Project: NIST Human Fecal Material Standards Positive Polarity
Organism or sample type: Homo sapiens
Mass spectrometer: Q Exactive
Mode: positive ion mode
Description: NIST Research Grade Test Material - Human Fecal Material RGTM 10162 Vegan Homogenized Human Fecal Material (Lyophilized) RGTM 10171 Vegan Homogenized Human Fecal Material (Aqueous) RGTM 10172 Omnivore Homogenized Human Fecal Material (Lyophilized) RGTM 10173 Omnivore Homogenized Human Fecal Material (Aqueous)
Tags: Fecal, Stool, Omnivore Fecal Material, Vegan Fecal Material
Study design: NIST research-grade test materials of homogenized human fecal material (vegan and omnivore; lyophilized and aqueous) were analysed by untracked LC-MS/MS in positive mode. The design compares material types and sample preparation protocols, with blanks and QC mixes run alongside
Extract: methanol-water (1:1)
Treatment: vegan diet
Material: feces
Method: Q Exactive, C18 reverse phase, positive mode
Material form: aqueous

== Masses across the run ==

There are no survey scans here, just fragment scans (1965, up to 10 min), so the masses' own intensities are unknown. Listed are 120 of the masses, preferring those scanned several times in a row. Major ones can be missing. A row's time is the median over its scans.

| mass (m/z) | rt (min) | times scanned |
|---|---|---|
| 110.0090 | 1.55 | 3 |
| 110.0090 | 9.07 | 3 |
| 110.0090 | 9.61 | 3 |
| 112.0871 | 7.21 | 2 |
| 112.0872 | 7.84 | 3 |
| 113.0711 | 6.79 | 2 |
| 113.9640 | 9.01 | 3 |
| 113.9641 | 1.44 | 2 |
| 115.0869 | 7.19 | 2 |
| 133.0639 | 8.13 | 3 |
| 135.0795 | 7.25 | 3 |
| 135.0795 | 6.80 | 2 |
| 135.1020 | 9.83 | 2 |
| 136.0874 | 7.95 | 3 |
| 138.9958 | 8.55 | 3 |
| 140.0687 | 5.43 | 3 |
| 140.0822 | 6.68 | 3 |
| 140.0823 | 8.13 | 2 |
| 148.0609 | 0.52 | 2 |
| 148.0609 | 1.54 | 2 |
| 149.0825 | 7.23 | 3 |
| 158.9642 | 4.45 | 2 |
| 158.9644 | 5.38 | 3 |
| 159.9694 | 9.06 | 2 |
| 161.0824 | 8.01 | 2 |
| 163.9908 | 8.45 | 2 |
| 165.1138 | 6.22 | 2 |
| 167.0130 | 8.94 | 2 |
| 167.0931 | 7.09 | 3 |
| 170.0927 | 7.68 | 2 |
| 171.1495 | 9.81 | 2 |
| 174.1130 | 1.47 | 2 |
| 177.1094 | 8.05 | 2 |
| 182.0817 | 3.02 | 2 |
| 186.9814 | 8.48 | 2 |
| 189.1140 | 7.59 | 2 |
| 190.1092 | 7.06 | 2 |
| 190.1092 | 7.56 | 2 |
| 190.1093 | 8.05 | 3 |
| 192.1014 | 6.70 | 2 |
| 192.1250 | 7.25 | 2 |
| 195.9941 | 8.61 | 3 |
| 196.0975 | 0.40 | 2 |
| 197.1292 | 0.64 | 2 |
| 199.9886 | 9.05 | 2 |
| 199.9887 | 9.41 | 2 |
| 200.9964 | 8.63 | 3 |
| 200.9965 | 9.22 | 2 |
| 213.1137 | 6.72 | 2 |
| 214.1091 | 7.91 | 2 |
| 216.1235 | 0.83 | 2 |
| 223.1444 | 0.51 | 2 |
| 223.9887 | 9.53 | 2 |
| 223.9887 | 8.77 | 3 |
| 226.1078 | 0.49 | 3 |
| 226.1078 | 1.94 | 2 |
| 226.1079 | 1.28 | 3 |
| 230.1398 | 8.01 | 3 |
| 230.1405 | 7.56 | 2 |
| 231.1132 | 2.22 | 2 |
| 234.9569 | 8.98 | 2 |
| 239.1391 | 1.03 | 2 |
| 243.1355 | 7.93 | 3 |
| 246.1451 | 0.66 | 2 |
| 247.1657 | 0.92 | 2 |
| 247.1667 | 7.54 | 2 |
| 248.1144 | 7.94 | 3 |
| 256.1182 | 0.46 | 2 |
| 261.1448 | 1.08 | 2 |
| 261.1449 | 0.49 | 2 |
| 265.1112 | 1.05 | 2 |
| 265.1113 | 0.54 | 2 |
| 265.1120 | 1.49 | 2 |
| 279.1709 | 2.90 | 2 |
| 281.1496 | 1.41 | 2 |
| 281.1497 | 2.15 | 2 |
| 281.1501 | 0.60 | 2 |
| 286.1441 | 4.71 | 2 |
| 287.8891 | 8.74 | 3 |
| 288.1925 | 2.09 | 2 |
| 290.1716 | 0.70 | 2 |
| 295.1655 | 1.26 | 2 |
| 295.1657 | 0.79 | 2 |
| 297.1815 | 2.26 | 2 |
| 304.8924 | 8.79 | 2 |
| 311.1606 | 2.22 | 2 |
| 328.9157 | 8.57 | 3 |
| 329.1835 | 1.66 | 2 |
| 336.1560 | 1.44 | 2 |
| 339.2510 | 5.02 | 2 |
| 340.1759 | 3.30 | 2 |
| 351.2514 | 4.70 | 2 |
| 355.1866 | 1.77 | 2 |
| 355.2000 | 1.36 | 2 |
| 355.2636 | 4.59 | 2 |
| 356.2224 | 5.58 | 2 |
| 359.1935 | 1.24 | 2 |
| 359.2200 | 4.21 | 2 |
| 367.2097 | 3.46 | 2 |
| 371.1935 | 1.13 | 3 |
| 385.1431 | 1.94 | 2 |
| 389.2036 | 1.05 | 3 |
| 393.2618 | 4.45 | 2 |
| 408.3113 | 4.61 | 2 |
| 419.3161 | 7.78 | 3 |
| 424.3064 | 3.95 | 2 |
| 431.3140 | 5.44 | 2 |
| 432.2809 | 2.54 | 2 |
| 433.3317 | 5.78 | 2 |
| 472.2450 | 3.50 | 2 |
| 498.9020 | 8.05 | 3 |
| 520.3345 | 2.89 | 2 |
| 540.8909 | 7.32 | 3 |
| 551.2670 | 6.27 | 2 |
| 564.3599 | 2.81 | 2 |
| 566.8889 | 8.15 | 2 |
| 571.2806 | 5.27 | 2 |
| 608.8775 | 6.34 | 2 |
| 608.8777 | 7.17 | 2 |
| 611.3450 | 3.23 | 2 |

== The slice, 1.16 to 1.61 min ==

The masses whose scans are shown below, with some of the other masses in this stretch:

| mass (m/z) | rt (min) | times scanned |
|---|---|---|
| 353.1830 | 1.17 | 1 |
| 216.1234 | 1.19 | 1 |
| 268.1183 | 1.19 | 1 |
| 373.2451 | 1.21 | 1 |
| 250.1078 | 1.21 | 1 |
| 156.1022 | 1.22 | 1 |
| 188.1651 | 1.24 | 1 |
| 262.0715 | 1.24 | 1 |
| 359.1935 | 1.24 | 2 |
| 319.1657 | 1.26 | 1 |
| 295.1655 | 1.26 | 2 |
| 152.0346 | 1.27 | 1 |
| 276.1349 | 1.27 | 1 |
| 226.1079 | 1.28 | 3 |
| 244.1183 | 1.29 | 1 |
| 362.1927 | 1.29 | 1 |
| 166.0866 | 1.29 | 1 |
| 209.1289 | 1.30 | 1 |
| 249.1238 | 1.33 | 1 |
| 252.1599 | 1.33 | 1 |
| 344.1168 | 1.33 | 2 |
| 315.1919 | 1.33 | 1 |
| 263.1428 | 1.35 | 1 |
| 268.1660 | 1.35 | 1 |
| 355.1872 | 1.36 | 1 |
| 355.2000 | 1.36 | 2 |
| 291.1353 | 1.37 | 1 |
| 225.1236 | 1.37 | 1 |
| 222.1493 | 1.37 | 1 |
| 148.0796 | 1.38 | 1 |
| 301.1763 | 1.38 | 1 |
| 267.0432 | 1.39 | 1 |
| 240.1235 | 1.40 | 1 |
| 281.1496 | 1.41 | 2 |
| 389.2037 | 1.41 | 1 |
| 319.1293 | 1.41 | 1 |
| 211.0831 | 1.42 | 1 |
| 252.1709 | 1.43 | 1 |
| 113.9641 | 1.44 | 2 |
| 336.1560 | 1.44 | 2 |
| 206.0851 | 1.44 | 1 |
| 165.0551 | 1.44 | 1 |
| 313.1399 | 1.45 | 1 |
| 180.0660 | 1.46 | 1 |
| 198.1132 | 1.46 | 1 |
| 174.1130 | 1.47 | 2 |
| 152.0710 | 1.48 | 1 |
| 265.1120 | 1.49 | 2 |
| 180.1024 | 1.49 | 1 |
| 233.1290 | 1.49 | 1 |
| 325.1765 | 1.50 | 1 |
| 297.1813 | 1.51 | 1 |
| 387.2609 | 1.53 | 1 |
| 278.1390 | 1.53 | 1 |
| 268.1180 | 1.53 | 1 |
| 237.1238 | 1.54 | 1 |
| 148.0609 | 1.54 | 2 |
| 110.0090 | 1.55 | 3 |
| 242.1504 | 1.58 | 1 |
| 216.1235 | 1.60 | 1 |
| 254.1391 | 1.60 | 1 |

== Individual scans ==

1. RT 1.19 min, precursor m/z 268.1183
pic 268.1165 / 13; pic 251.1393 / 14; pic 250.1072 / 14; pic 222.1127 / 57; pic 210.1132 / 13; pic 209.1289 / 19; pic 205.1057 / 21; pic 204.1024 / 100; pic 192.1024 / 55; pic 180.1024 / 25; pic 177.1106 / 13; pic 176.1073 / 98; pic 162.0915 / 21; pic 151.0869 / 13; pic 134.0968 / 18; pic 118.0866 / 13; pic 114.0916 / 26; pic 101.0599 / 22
The ion is C13H18NO5+. Estimated probability 0.99.
Fragment ions:
101.0599 = C5H9O2+ (loss of C8H9NO3)
114.0916 = C6H12NO+ (loss of C7H6O4)
118.0866 = C5H12NO2+ (loss of C8H6O3)
134.0968 = C9H12N+ (loss of C4H6O5)
162.0915 = C10H12NO+ (loss of C3H6O4)
176.1073 = C11H14NO+ (loss of C2H4O4)
180.1024 = C10H14NO2+ (loss of C3H4O3)
192.1024 = C11H14NO2+ (loss of C2H4O3)
204.1024 = C12H14NO2+ (loss of CH2O2 + H2O)
210.1132 = C11H16NO3+ (loss of C2H2O2)
222.1127 = C12H16NO3+ (loss of CH2O2)
250.1072 = C13H16NO4+ (loss of H2O)
268.1165 = precursor

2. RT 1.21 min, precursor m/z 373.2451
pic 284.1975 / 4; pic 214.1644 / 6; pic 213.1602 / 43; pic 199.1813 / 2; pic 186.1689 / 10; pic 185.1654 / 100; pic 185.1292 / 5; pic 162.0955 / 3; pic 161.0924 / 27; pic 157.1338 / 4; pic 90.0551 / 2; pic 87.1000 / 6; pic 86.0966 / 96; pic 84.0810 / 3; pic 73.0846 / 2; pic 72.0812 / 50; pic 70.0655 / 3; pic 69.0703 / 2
Ion C17H33N4O5+, likely [M+H]+ of C17H32N4O5; structure open. Estimated probability 1.00.
Ranked candidates for C17H32N4O5 [M+H]+:
CCC(C)C(NC(=O)C(N)C(C)C)C(=O)NC(C)C(=O)NC(C)C(=O)O (in silico) (0.15)
none of these (0.85)
Fragment ions:
72.0812 = C4H10N+
86.0966 = C5H12N+
161.0924 = C6H13N2O3+
185.1292 = C9H17N2O2+ (loss of C8H16N2O3)
185.1654 = C10H21N2O+ (loss of C7H12N2O4)
213.1602 = C11H21N2O2+ (loss of C6H12N2O3)
284.1975 = C14H26N3O3+ (loss of C3H7NO2)

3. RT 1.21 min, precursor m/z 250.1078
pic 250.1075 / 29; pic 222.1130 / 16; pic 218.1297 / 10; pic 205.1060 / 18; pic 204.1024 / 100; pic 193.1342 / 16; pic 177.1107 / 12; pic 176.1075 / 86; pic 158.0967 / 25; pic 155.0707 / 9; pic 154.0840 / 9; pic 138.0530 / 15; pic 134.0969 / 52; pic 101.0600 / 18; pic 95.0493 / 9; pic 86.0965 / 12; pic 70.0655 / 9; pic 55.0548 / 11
The ion is C13H16NO4+. Estimated probability 0.98.
Fragment ions:
55.0548 = C4H7+ (loss of C9H9NO4)
70.0655 = C4H8N+ (loss of C9H8O4)
86.0965 = C5H12N+ (loss of C8H4O4)
95.0493 = C6H7O+ (loss of C7H9NO3)
101.0600 = C5H9O2+ (loss of C8H7NO2)
134.0969 = C9H12N+ (loss of C4H4O4)
155.0707 = C8H11O3+ (loss of C5H5NO)
158.0967 = C11H12N+ (loss of C2H4O4)
176.1075 = C11H14NO+ (loss of C2H2O3)
204.1024 = C12H14NO2+ (loss of CH2O2)
222.1130 = C12H16NO3+ (loss of CO)
250.1075 = precursor

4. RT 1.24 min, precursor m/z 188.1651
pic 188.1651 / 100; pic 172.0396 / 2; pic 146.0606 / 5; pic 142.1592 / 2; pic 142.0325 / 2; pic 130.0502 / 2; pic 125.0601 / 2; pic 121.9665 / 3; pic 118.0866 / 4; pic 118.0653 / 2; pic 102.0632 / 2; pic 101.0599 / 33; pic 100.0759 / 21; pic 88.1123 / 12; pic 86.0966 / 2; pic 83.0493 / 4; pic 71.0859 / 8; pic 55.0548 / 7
Ion C10H22NO2+, likely [M+H]+ of C10H21NO2; structure open. Estimated probability 0.93.
Fragment ions:
55.0548 = C4H7+ (loss of C6H15NO2)
71.0859 = C5H11+ (loss of C5H11NO2)
83.0493 = C5H7O+
86.0966 = C5H12N+ (loss of C5H10O2)
88.1123 = C5H14N+ (loss of C5H8O2)
100.0759 = C5H10NO+ (loss of C5H12O)
101.0599 = C5H9O2+ (loss of C5H13N)
118.0866 = C5H12NO2+ (loss of C5H10)
142.1592 = C9H20N+ (loss of CH2O2)
188.1651 = precursor

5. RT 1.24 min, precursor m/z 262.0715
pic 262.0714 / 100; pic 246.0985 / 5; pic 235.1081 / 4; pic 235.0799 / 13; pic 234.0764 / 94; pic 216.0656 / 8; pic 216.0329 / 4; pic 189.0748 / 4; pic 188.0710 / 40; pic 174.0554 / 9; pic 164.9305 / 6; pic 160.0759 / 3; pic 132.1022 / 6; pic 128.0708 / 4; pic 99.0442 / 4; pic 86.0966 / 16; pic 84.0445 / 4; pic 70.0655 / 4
Tentative composition C13H12NO5+. Estimated probability 0.50.
Fragment ions:
99.0442 = C5H7O2+ (loss of C8H5NO3)
174.0554 = C10H8NO2+ (loss of C3H4O3)
188.0710 = C11H10NO2+ (loss of C2H2O3)
216.0656 = C12H10NO3+ (loss of CH2O2)
234.0764 = C12H12NO4+ (loss of CO)
262.0714 = precursor

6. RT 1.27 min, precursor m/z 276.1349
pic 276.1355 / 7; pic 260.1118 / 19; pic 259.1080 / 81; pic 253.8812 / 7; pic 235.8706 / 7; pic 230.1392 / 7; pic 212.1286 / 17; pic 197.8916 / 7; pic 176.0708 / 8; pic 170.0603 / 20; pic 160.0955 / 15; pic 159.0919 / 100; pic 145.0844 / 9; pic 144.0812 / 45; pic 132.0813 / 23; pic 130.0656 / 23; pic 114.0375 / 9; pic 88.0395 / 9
The ion is C14H18N3O3+. Estimated probability 1.00.
Fragment ions:
88.0395 = C3H6NO2+ (loss of C11H12N2O)
130.0656 = C9H8N+ (loss of C5H10N2O3)
132.0813 = C9H10N+ (loss of C5H8N2O3)
144.0812 = C10H10N+ (loss of C4H8N2O3)
159.0919 = C10H11N2+ (loss of C4H7NO3)
170.0603 = C11H8NO+ (loss of C3H10N2O2)
176.0708 = C10H10NO2+ (loss of C4H8N2O)
259.1080 = C14H15N2O3+ (loss of NH3)
276.1355 = precursor

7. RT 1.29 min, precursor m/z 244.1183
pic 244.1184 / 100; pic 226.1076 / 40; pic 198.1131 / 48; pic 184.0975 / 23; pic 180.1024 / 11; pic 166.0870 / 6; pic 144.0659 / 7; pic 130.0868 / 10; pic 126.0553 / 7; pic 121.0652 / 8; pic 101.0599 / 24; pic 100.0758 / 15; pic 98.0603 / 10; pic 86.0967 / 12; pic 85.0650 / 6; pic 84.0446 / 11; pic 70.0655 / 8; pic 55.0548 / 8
The ion is C11H18NO5+. Estimated probability 0.99.
Fragment ions:
55.0548 = C4H7+ (loss of C7H11NO5)
70.0655 = C4H8N+ (loss of C7H10O5)
84.0446 = C4H6NO+ (loss of C7H12O4)
85.0650 = C5H9O+ (loss of C6H9NO4)
86.0967 = C5H12N+ (loss of C6H6O5)
98.0603 = C5H8NO+ (loss of C6H10O4)
100.0758 = C5H10NO+ (loss of C6H8O4)
101.0599 = C5H9O2+ (loss of C6H9NO3)
121.0652 = C8H9O+ (loss of C3H9NO4)
126.0553 = C6H8NO2+ (loss of C5H10O3)
130.0868 = C6H12NO2+ (loss of C5H6O3)
144.0659 = C6H10NO3+ (loss of C5H8O2)
166.0870 = C9H12NO2+ (loss of C2H6O3)
180.1024 = C10H14NO2+ (loss of CH2O2 + H2O)
184.0975 = C9H14NO3+ (loss of C2H4O2)
198.1131 = C10H16NO3+ (loss of CH2O2)
226.1076 = C11H16NO4+ (loss of H2O)
244.1184 = precursor

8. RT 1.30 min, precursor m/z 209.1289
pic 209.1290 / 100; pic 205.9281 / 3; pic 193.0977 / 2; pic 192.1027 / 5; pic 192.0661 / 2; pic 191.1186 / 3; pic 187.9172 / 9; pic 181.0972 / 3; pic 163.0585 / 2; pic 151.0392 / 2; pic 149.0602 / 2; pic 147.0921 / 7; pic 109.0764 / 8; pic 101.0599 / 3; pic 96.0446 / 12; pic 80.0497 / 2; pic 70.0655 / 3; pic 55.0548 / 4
The ion is C11H17N2O2+. Estimated probability 0.92.
Fragment ions:
55.0548 = C4H7+ (loss of C7H10N2O2)
70.0655 = C4H8N+ (loss of C7H9NO2)
80.0497 = C5H6N+ (loss of C6H11NO2)
96.0446 = C5H6NO+ (loss of C6H11NO)
101.0599 = C5H9O2+ (loss of C6H8N2)
109.0764 = C6H9N2+ (loss of C5H8O2)
147.0921 = C9H11N2+ (loss of C2H6O2)
149.0602 = C9H9O2+ (loss of C2H8N2)
181.0972 = C9H13N2O2+ (loss of C2H4)
191.1186 = C11H15N2O+ (loss of H2O)
192.1027 = C11H14NO2+ (loss of NH3)
193.0977 = C10H13N2O2+ (loss of CH4)
209.1290 = precursor

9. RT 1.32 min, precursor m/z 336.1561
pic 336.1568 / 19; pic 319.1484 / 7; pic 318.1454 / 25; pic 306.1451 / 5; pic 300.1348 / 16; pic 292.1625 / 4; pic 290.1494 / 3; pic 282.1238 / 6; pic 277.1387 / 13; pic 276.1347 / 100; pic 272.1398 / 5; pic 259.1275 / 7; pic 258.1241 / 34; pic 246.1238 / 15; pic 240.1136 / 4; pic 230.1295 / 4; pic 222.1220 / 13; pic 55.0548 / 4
Ion C16H22N3O5+, likely [M+H]+ of C16H21N3O5; structure open. Estimated probability 0.94.
Fragment ions:
240.1136 = C14H14N3O+
246.1238 = C13H16N3O2+ (loss of C3H6O3)
258.1241 = C14H16N3O2+ (loss of C2H6O3)
272.1398 = C15H18N3O2+ (loss of CH2O2 + H2O)
276.1347 = C14H18N3O3+ (loss of C2H4O2)
282.1238 = C16H16N3O2+ (loss of 3 H2O)
300.1348 = C16H18N3O3+ (loss of 2 H2O)
306.1451 = C15H20N3O4+ (loss of CH2O)
318.1454 = C16H20N3O4+ (loss of H2O)
336.1568 = precursor

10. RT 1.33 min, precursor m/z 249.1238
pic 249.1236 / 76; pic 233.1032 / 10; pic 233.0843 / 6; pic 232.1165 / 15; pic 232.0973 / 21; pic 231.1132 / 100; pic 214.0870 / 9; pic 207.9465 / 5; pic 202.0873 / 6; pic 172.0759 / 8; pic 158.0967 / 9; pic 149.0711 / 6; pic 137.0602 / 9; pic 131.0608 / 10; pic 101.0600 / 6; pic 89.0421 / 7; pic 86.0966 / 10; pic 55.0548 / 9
The ion is C13H17N2O3+. Estimated probability 0.97.
Fragment ions:
55.0548 = C4H7+ (loss of C9H10N2O3)
86.0966 = C5H12N+ (loss of C8H5NO3)
101.0600 = C5H9O2+ (loss of C8H8N2O)
131.0608 = C8H7N2+ (loss of C5H10O3)
137.0602 = C8H9O2+ (loss of C5H8N2O)
149.0711 = C8H9N2O+ (loss of C5H8O2)
158.0967 = C11H12N+ (loss of C2H5NO3)
172.0759 = C11H10NO+ (loss of C2H7NO2)
202.0873 = C12H12NO2+ (loss of CH5NO)
214.0870 = C13H12NO2+ (loss of H2O + NH3)
231.1132 = C13H15N2O2+ (loss of H2O)
232.0973 = C13H14NO3+ (loss of NH3)
249.1236 = precursor

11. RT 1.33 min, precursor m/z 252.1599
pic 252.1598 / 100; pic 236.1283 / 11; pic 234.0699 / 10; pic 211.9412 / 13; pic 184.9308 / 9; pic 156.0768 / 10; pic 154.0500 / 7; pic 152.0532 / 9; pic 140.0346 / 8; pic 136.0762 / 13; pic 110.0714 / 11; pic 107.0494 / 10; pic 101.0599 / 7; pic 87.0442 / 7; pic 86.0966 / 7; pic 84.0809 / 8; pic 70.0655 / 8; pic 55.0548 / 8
Fragments with one fitting formula: 154.0500 C7H8NO3+, 140.0346 C6H6NO3+, 136.0762 C8H10NO+, 107.0494 C7H7O+, 101.0599 C5H9O2+, 87.0442 C4H7O2+, 86.0966 C5H12N+, 84.0809 C5H10N+, 70.0655 C4H8N+, 55.0548 C4H7+. Possible markers: 136.0762 (tyrosine immonium), 86.0966 (leucine or isoleucine immonium), 84.0809 (lysine or pipecolate immonium). No confident formula. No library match.

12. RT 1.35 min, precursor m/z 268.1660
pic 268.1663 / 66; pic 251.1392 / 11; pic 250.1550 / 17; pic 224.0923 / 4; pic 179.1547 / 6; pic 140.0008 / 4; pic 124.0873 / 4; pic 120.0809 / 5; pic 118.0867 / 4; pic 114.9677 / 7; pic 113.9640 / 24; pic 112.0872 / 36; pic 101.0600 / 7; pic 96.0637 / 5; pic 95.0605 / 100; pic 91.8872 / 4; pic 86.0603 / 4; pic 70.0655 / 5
Ion C13H22N3O3+, likely [M+H]+ of C13H21N3O3; structure open. Estimated probability 0.92.
Ranked candidates for C13H21N3O3 [M+H]+:
O=C(O)CCCCCCC(=O)NCCc1cnc[nH]1 (in silico) (0.18)
none of these (0.82)
Fragment ions:
70.0655 = C4H8N+ (loss of C9H14N2O3)
95.0605 = C5H7N2+ (loss of C8H15NO3)
101.0600 = C5H9O2+ (loss of C8H13N3O)
112.0872 = C5H10N3+ (loss of C8H12O3)
120.0809 = C8H10N+ (loss of C5H12N2O3)
179.1547 = C11H19N2+ (loss of C2H3NO3)
250.1550 = C13H20N3O2+ (loss of H2O)
251.1392 = C13H19N2O3+ (loss of NH3)
268.1663 = precursor

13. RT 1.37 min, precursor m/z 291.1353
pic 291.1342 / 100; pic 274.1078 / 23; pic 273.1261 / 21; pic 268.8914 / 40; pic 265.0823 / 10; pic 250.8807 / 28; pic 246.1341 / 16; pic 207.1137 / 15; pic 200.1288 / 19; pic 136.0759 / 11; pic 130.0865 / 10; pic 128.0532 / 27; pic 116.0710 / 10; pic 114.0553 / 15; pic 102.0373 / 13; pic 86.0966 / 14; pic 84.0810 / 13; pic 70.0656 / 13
Precursor loses H2O to 273.1261. Fragments with one fitting formula: 136.0759 C8H10NO+, 130.0865 C6H12NO2+, 116.0710 C5H10NO2+, 114.0553 C5H8NO2+, 86.0966 C5H12N+, 84.0810 C5H10N+, 70.0656 C4H8N+. Possible markers: 136.0759 (tyrosine immonium), 86.0966 (leucine or isoleucine immonium), 84.0810 (lysine or pipecolate immonium). No confident formula. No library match.

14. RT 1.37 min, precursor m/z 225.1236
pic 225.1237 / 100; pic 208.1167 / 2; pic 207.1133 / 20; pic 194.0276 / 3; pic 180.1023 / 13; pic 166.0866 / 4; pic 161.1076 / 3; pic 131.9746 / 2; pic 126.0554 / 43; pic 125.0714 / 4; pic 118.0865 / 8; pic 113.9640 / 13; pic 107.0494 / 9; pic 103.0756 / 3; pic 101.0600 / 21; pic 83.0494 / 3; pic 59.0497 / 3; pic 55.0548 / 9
The ion is C11H17N2O3+. Estimated probability 0.99.
Fragment ions:
55.0548 = C4H7+ (loss of C7H10N2O3)
59.0497 = C3H7O+ (loss of C8H10N2O2)
83.0494 = C5H7O+ (loss of C6H10N2O2)
101.0600 = C5H9O2+ (loss of C6H8N2O)
103.0756 = C5H11O2+ (loss of C6H6N2O)
107.0494 = C7H7O+ (loss of C4H10N2O2)
118.0865 = C5H12NO2+ (loss of C6H5NO)
125.0714 = C6H9N2O+ (loss of C5H8O2)
126.0554 = C6H8NO2+ (loss of C5H9NO)
161.1076 = C10H13N2+ (loss of CH2O2 + H2O)
166.0866 = C9H12NO2+ (loss of C2H5NO)
180.1023 = C10H14NO2+ (loss of CH3NO)
207.1133 = C11H15N2O2+ (loss of H2O)
225.1237 = precursor

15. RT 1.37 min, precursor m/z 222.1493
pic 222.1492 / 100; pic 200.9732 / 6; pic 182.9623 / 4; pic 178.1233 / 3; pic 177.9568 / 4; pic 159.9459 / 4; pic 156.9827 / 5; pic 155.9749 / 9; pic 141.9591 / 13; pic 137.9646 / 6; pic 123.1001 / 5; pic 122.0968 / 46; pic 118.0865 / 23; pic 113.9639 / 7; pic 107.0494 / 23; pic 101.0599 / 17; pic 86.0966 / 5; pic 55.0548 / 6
The ion is C13H20NO2+. Estimated probability 0.97.
Fragment ions:
55.0548 = C4H7+ (loss of C9H13NO2)
86.0966 = C5H12N+ (loss of C8H8O2)
101.0599 = C5H9O2+ (loss of C8H11N)
107.0494 = C7H7O+ (loss of C6H13NO)
118.0865 = C5H12NO2+ (loss of C8H8)
122.0968 = C8H12N+ (loss of C5H8O2)
178.1233 = C11H16NO+ (loss of C2H4O)
222.1492 = precursor

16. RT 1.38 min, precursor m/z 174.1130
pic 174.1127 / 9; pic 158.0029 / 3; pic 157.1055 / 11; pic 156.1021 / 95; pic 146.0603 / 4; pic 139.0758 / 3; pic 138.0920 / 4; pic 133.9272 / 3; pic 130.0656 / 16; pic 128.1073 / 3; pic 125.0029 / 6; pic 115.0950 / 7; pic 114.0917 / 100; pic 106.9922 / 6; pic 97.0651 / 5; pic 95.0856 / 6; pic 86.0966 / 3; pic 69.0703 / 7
The ion is C8H16NO3+. Estimated probability 1.00.
Fragment ions:
69.0703 = C5H9+ (loss of C3H7NO3)
95.0856 = C7H11+ (loss of CH5NO3)
97.0651 = C6H9O+ (loss of C2H7NO2)
114.0917 = C6H12NO+ (loss of C2H4O2)
156.1021 = C8H14NO2+ (loss of H2O)
174.1127 = precursor

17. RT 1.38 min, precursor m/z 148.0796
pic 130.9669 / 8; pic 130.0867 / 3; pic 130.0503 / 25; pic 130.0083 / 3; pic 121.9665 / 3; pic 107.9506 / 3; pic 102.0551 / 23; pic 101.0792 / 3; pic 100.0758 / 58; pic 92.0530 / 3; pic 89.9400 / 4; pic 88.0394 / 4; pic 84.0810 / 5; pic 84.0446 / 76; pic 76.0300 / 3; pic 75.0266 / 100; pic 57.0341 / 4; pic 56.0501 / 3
Ion C6H14NOS+, likely [M+H]+ of C6H13NOS; structure open. Estimated probability 0.97.
Ranked candidates for C6H13NOS [M+H]+:
N-(2-methylsulfanylethyl)propanamide, CCC(=O)NCCSC (in silico) (0.22)
none of these (0.78)
Fragment ions:
75.0266 = C3H7S+ (loss of C3H7NO)
84.0446 = C4H6NO+
84.0810 = C5H10N+ (loss of CH4OS)
100.0758 = C5H10NO+ (loss of CH4S)

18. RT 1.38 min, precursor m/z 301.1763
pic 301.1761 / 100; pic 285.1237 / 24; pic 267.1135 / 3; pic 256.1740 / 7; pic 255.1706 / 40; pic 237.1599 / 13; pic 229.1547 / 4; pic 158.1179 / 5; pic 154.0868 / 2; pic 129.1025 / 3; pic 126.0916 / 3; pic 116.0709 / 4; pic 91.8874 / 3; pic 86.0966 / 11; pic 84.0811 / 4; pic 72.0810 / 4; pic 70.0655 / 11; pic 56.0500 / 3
The ion is C14H25N2O5+. Estimated probability 0.96.
Ranked candidates for C14H24N2O5 [M+H]+:
CC(C)CC(NC(C)C(=O)N1CCCC1C(=O)O)C(=O)O (0.11)
none of these (0.89)
Fragment ions:
56.0500 = C3H6N+
70.0655 = C4H8N+
72.0810 = C4H10N+
84.0811 = C5H10N+
86.0966 = C5H12N+
116.0709 = C5H10NO2+ (loss of C9H15NO3)
126.0916 = C7H12NO+ (loss of C7H13NO4)
129.1025 = C6H13N2O+ (loss of C8H12O4)
154.0868 = C8H12NO2+ (loss of C6H13NO3)
158.1179 = C8H16NO2+ (loss of C6H9NO3)
229.1547 = C11H21N2O3+ (loss of C3H4O2)
237.1599 = C13H21N2O2+ (loss of CH2O2 + H2O)
255.1706 = C13H23N2O3+ (loss of CH2O2)
301.1761 = precursor

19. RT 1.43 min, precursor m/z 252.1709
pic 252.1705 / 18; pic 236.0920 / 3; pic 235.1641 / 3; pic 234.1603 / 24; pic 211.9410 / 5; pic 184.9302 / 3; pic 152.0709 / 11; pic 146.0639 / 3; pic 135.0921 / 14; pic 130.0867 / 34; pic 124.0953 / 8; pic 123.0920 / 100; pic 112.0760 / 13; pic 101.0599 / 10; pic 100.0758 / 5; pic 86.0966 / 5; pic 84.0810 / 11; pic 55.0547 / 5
The ion is C13H22N3O2+. Estimated probability 0.90.
Fragment ions:
55.0547 = C4H7+ (loss of C9H15N3O2)
84.0810 = C5H10N+ (loss of C8H12N2O2)
86.0966 = C5H12N+ (loss of C8H10N2O2)
100.0758 = C5H10NO+ (loss of C8H12N2O)
101.0599 = C5H9O2+ (loss of C8H13N3)
112.0760 = C6H10NO+ (loss of C7H12N2O)
123.0920 = C7H11N2+ (loss of C6H11NO2)
130.0867 = C6H12NO2+ (loss of C7H10N2)
135.0921 = C8H11N2+ (loss of C5H11NO2)
152.0709 = C8H10NO2+ (loss of C5H12N2)
234.1603 = C13H20N3O+ (loss of H2O)
252.1705 = precursor

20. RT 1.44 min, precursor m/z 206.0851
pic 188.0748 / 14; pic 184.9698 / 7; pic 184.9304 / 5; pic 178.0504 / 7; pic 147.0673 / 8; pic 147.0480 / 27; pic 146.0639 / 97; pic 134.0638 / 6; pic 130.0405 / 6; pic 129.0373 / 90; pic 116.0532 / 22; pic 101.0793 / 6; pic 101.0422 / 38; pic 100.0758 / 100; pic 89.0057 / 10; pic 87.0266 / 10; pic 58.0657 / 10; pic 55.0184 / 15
Ion C8H16NO3S+, likely [M+H]+ of C8H15NO3S; structure open. Estimated probability 0.92. Likely class: Carboxylic acids and derivatives.
Ranked candidates for C8H15NO3S [M+H]+:
3-[(2R)-2-acetamidopropyl]sulfanylpropanoic acid, CC(=O)NC(C)CSCCC(=O)O (0.12)
3-(3-acetamidopropylsulfanyl)propanoic acid, CC(=O)NCCCSCCC(=O)O (0.08)
none of these (0.80)
Fragment ions:
55.0184 = C3H3O+ (loss of C5H13NO2S)
58.0657 = C3H8N+ (loss of C5H8O3S)
87.0266 = C4H7S+ (loss of C4H9NO3)
89.0057 = C3H5OS+ (loss of C5H11NO2)
100.0758 = C5H10NO+ (loss of C3H6O2S)
101.0422 = C5H9S+ (loss of C3H7NO3)
116.0532 = C5H10NS+ (loss of C3H6O3)
129.0373 = C6H9OS+ (loss of C2H7NO2)
134.0638 = C5H12NOS+ (loss of C3H4O2)
146.0639 = C6H12NOS+ (loss of C2H4O2)
147.0480 = C6H11O2S+ (loss of C2H5NO)
188.0748 = C8H14NO2S+ (loss of H2O)

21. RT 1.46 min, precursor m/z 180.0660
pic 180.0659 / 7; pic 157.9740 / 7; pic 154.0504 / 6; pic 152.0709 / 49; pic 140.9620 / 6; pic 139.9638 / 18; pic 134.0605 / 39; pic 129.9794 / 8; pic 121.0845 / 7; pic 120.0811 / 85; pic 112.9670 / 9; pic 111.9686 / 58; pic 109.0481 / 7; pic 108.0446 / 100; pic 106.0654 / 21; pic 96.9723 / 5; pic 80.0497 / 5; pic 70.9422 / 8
The ion is C9H10NO3+. Estimated probability 0.99.
Ranked candidates:
2-[2-formyl-5-(hydroxymethyl)pyrrol-1-yl]propanoic acid, CC(C(=O)O)n1c(C=O)ccc1CO as [M+H-H2O]+ (in silico) (0.12)
CC1C(=O)OCc2ccc(C=O)n21 as [M+H]+ (0.08)
none of these (0.80)
Fragment ions:
80.0497 = C5H6N+ (loss of C4H4O3)
106.0654 = C7H8N+ (loss of C2H2O3)
108.0446 = C6H6NO+ (loss of C3H4O2)
134.0605 = C8H8NO+ (loss of CH2O2)
152.0709 = C8H10NO2+ (loss of CO)
154.0504 = C7H8NO3+ (loss of C2H2)
180.0659 = precursor

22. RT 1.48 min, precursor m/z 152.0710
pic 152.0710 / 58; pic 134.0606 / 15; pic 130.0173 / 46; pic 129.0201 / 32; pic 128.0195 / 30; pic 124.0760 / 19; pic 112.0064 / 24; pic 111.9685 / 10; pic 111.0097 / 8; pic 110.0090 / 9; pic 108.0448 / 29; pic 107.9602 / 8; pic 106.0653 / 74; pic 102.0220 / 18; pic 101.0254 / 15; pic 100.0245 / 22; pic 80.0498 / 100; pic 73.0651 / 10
The ion is C8H10NO2+. May be an in-source fragment. Estimated probability 0.98.
Fragment ions:
80.0498 = C5H6N+ (loss of C3H4O2)
106.0653 = C7H8N+ (loss of CH2O2)
108.0448 = C6H6NO+ (loss of C2H4O)
124.0760 = C7H10NO+ (loss of CO)
134.0606 = C8H8NO+ (loss of H2O)
152.0710 = precursor

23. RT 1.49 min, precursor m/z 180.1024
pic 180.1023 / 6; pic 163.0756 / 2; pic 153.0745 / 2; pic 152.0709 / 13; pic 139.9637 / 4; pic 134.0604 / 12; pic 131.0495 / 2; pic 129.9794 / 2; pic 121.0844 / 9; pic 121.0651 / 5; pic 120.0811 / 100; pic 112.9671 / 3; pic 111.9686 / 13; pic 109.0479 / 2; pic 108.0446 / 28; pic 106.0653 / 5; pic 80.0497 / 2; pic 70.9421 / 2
Best structure, with high confidence: Methyl l-phenylalaninate, COC(=O)C(N)Cc1ccccc1 (C10H13NO2, [M+H]+). Estimated probability 0.93.
Ranked candidates for C10H13NO2 [M+H]+:
Methyl l-phenylalaninate, COC(=O)C(N)Cc1ccccc1 (0.93)
none of these (0.07)
Fragment ions:
106.0653 = C7H8N+ (loss of C3H6O2)
108.0446 = C6H6NO+ (loss of C4H8O)
120.0811 = C8H10N+ phenylalanine immonium
121.0651 = C8H9O+ (loss of C2H5NO)
134.0604 = C8H8NO+ (loss of C2H6O)
152.0709 = C8H10NO2+ (loss of C2H4)
180.1023 = precursor

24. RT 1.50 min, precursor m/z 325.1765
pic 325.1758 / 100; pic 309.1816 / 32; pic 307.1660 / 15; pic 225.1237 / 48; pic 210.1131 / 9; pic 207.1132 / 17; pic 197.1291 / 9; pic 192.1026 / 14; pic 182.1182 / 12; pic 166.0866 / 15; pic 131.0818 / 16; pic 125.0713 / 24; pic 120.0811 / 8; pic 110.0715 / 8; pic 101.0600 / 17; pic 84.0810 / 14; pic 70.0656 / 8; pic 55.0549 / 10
Tentative composition C16H25N2O5+. Estimated probability 0.78.
Fragment ions:
55.0549 = C4H7+
70.0656 = C4H8N+
84.0810 = C5H10N+
101.0600 = C5H9O2+
120.0811 = C8H10N+
125.0713 = C6H9N2O+
131.0818 = C5H11N2O2+ (loss of C11H14O3)
166.0866 = C9H12NO2+ (loss of C7H13NO3)
182.1182 = C10H16NO2+ (loss of C6H9NO3)
192.1026 = C11H14NO2+ (loss of C5H11NO3)
197.1291 = C10H17N2O2+ (loss of C6H8O3)
207.1132 = C11H15N2O2+ (loss of C5H10O3)
210.1131 = C11H16NO3+ (loss of C5H9NO2)
225.1237 = C11H17N2O3+ (loss of C5H8O2)
307.1660 = C16H23N2O4+ (loss of H2O)
325.1758 = precursor

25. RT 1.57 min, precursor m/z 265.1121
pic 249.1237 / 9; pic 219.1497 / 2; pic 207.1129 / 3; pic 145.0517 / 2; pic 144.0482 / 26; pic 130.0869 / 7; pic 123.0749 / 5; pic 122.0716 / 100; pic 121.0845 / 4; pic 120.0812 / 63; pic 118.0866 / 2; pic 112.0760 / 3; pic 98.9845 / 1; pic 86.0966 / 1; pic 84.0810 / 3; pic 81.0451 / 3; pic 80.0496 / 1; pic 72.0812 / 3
The ion is C12H17N4OS+. Estimated probability 1.00.
Fragment ions:
120.0812 = C8H10N+ (loss of C4H7N3OS)
122.0716 = C6H8N3+ (loss of C6H9NOS)
144.0482 = C6H10NOS+ (loss of C6H7N3)

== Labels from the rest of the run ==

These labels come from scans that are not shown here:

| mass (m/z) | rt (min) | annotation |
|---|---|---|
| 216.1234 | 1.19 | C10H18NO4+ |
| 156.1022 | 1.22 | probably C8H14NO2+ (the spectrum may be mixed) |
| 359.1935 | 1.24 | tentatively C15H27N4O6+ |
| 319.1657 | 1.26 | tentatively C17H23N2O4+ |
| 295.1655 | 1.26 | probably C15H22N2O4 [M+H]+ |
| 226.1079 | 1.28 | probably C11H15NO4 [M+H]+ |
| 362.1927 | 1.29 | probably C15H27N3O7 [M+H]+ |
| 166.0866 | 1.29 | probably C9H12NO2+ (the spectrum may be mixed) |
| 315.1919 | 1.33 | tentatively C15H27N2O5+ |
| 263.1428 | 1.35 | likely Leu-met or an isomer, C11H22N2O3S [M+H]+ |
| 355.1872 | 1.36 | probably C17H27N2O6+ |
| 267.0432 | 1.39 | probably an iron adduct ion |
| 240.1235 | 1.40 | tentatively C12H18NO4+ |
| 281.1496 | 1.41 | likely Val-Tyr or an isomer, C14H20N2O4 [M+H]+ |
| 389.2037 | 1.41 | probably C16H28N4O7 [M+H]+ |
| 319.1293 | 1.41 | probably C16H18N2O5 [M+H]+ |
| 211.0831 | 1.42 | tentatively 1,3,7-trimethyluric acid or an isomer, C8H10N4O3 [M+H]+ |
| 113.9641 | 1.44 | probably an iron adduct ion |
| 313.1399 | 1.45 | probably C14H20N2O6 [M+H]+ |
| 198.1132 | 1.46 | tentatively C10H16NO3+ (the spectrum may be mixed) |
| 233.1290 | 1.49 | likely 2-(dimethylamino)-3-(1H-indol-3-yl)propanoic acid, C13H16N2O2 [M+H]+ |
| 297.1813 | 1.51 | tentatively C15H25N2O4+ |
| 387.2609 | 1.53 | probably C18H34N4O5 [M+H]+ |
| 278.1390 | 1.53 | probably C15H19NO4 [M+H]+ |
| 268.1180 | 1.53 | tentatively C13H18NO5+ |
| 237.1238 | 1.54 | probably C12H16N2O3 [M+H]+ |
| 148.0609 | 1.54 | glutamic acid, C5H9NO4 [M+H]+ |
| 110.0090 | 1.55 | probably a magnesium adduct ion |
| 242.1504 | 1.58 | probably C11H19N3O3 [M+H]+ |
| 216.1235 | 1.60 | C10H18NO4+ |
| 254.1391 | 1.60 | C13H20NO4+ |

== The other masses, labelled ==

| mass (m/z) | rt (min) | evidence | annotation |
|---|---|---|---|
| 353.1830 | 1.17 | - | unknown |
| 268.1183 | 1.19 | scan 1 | C13H18NO5+ |
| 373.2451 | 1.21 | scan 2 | probably C17H32N4O5 [M+H]+ |
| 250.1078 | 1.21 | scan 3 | C13H16NO4+ |
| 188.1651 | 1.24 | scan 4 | probably C10H21NO2 [M+H]+ |
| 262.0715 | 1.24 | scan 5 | tentatively C13H12NO5+ |
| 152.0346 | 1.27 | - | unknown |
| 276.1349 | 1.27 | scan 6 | C14H18N3O3+ |
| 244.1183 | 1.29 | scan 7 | C11H18NO5+ |
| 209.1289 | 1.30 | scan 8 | C11H17N2O2+ |
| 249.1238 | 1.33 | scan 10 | C13H17N2O3+ |
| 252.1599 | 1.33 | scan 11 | unknown |
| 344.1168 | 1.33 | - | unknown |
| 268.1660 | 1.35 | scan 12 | probably C13H21N3O3 [M+H]+ |
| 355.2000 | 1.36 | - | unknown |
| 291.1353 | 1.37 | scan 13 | unknown |
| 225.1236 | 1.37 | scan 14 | C11H17N2O3+ |
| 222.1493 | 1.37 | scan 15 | C13H20NO2+ |
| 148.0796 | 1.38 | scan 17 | probably C6H13NOS [M+H]+ |
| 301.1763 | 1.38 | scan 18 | C14H25N2O5+ |
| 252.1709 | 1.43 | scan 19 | C13H22N3O2+ |
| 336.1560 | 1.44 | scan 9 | probably C16H21N3O5 [M+H]+ |
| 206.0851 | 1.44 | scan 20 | probably C8H15NO3S [M+H]+ |
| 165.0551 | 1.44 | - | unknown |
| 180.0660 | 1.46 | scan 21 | C9H10NO3+ |
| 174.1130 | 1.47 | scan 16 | C8H16NO3+ |
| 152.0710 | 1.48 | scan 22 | C8H10NO2+ |
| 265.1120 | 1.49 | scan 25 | C12H17N4OS+ |
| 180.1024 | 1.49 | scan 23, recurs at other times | Methyl l-phenylalaninate, C10H13NO2 [M+H]+ (perhaps background, or a peak's tail) |
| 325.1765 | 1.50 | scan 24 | tentatively C16H25N2O5+ |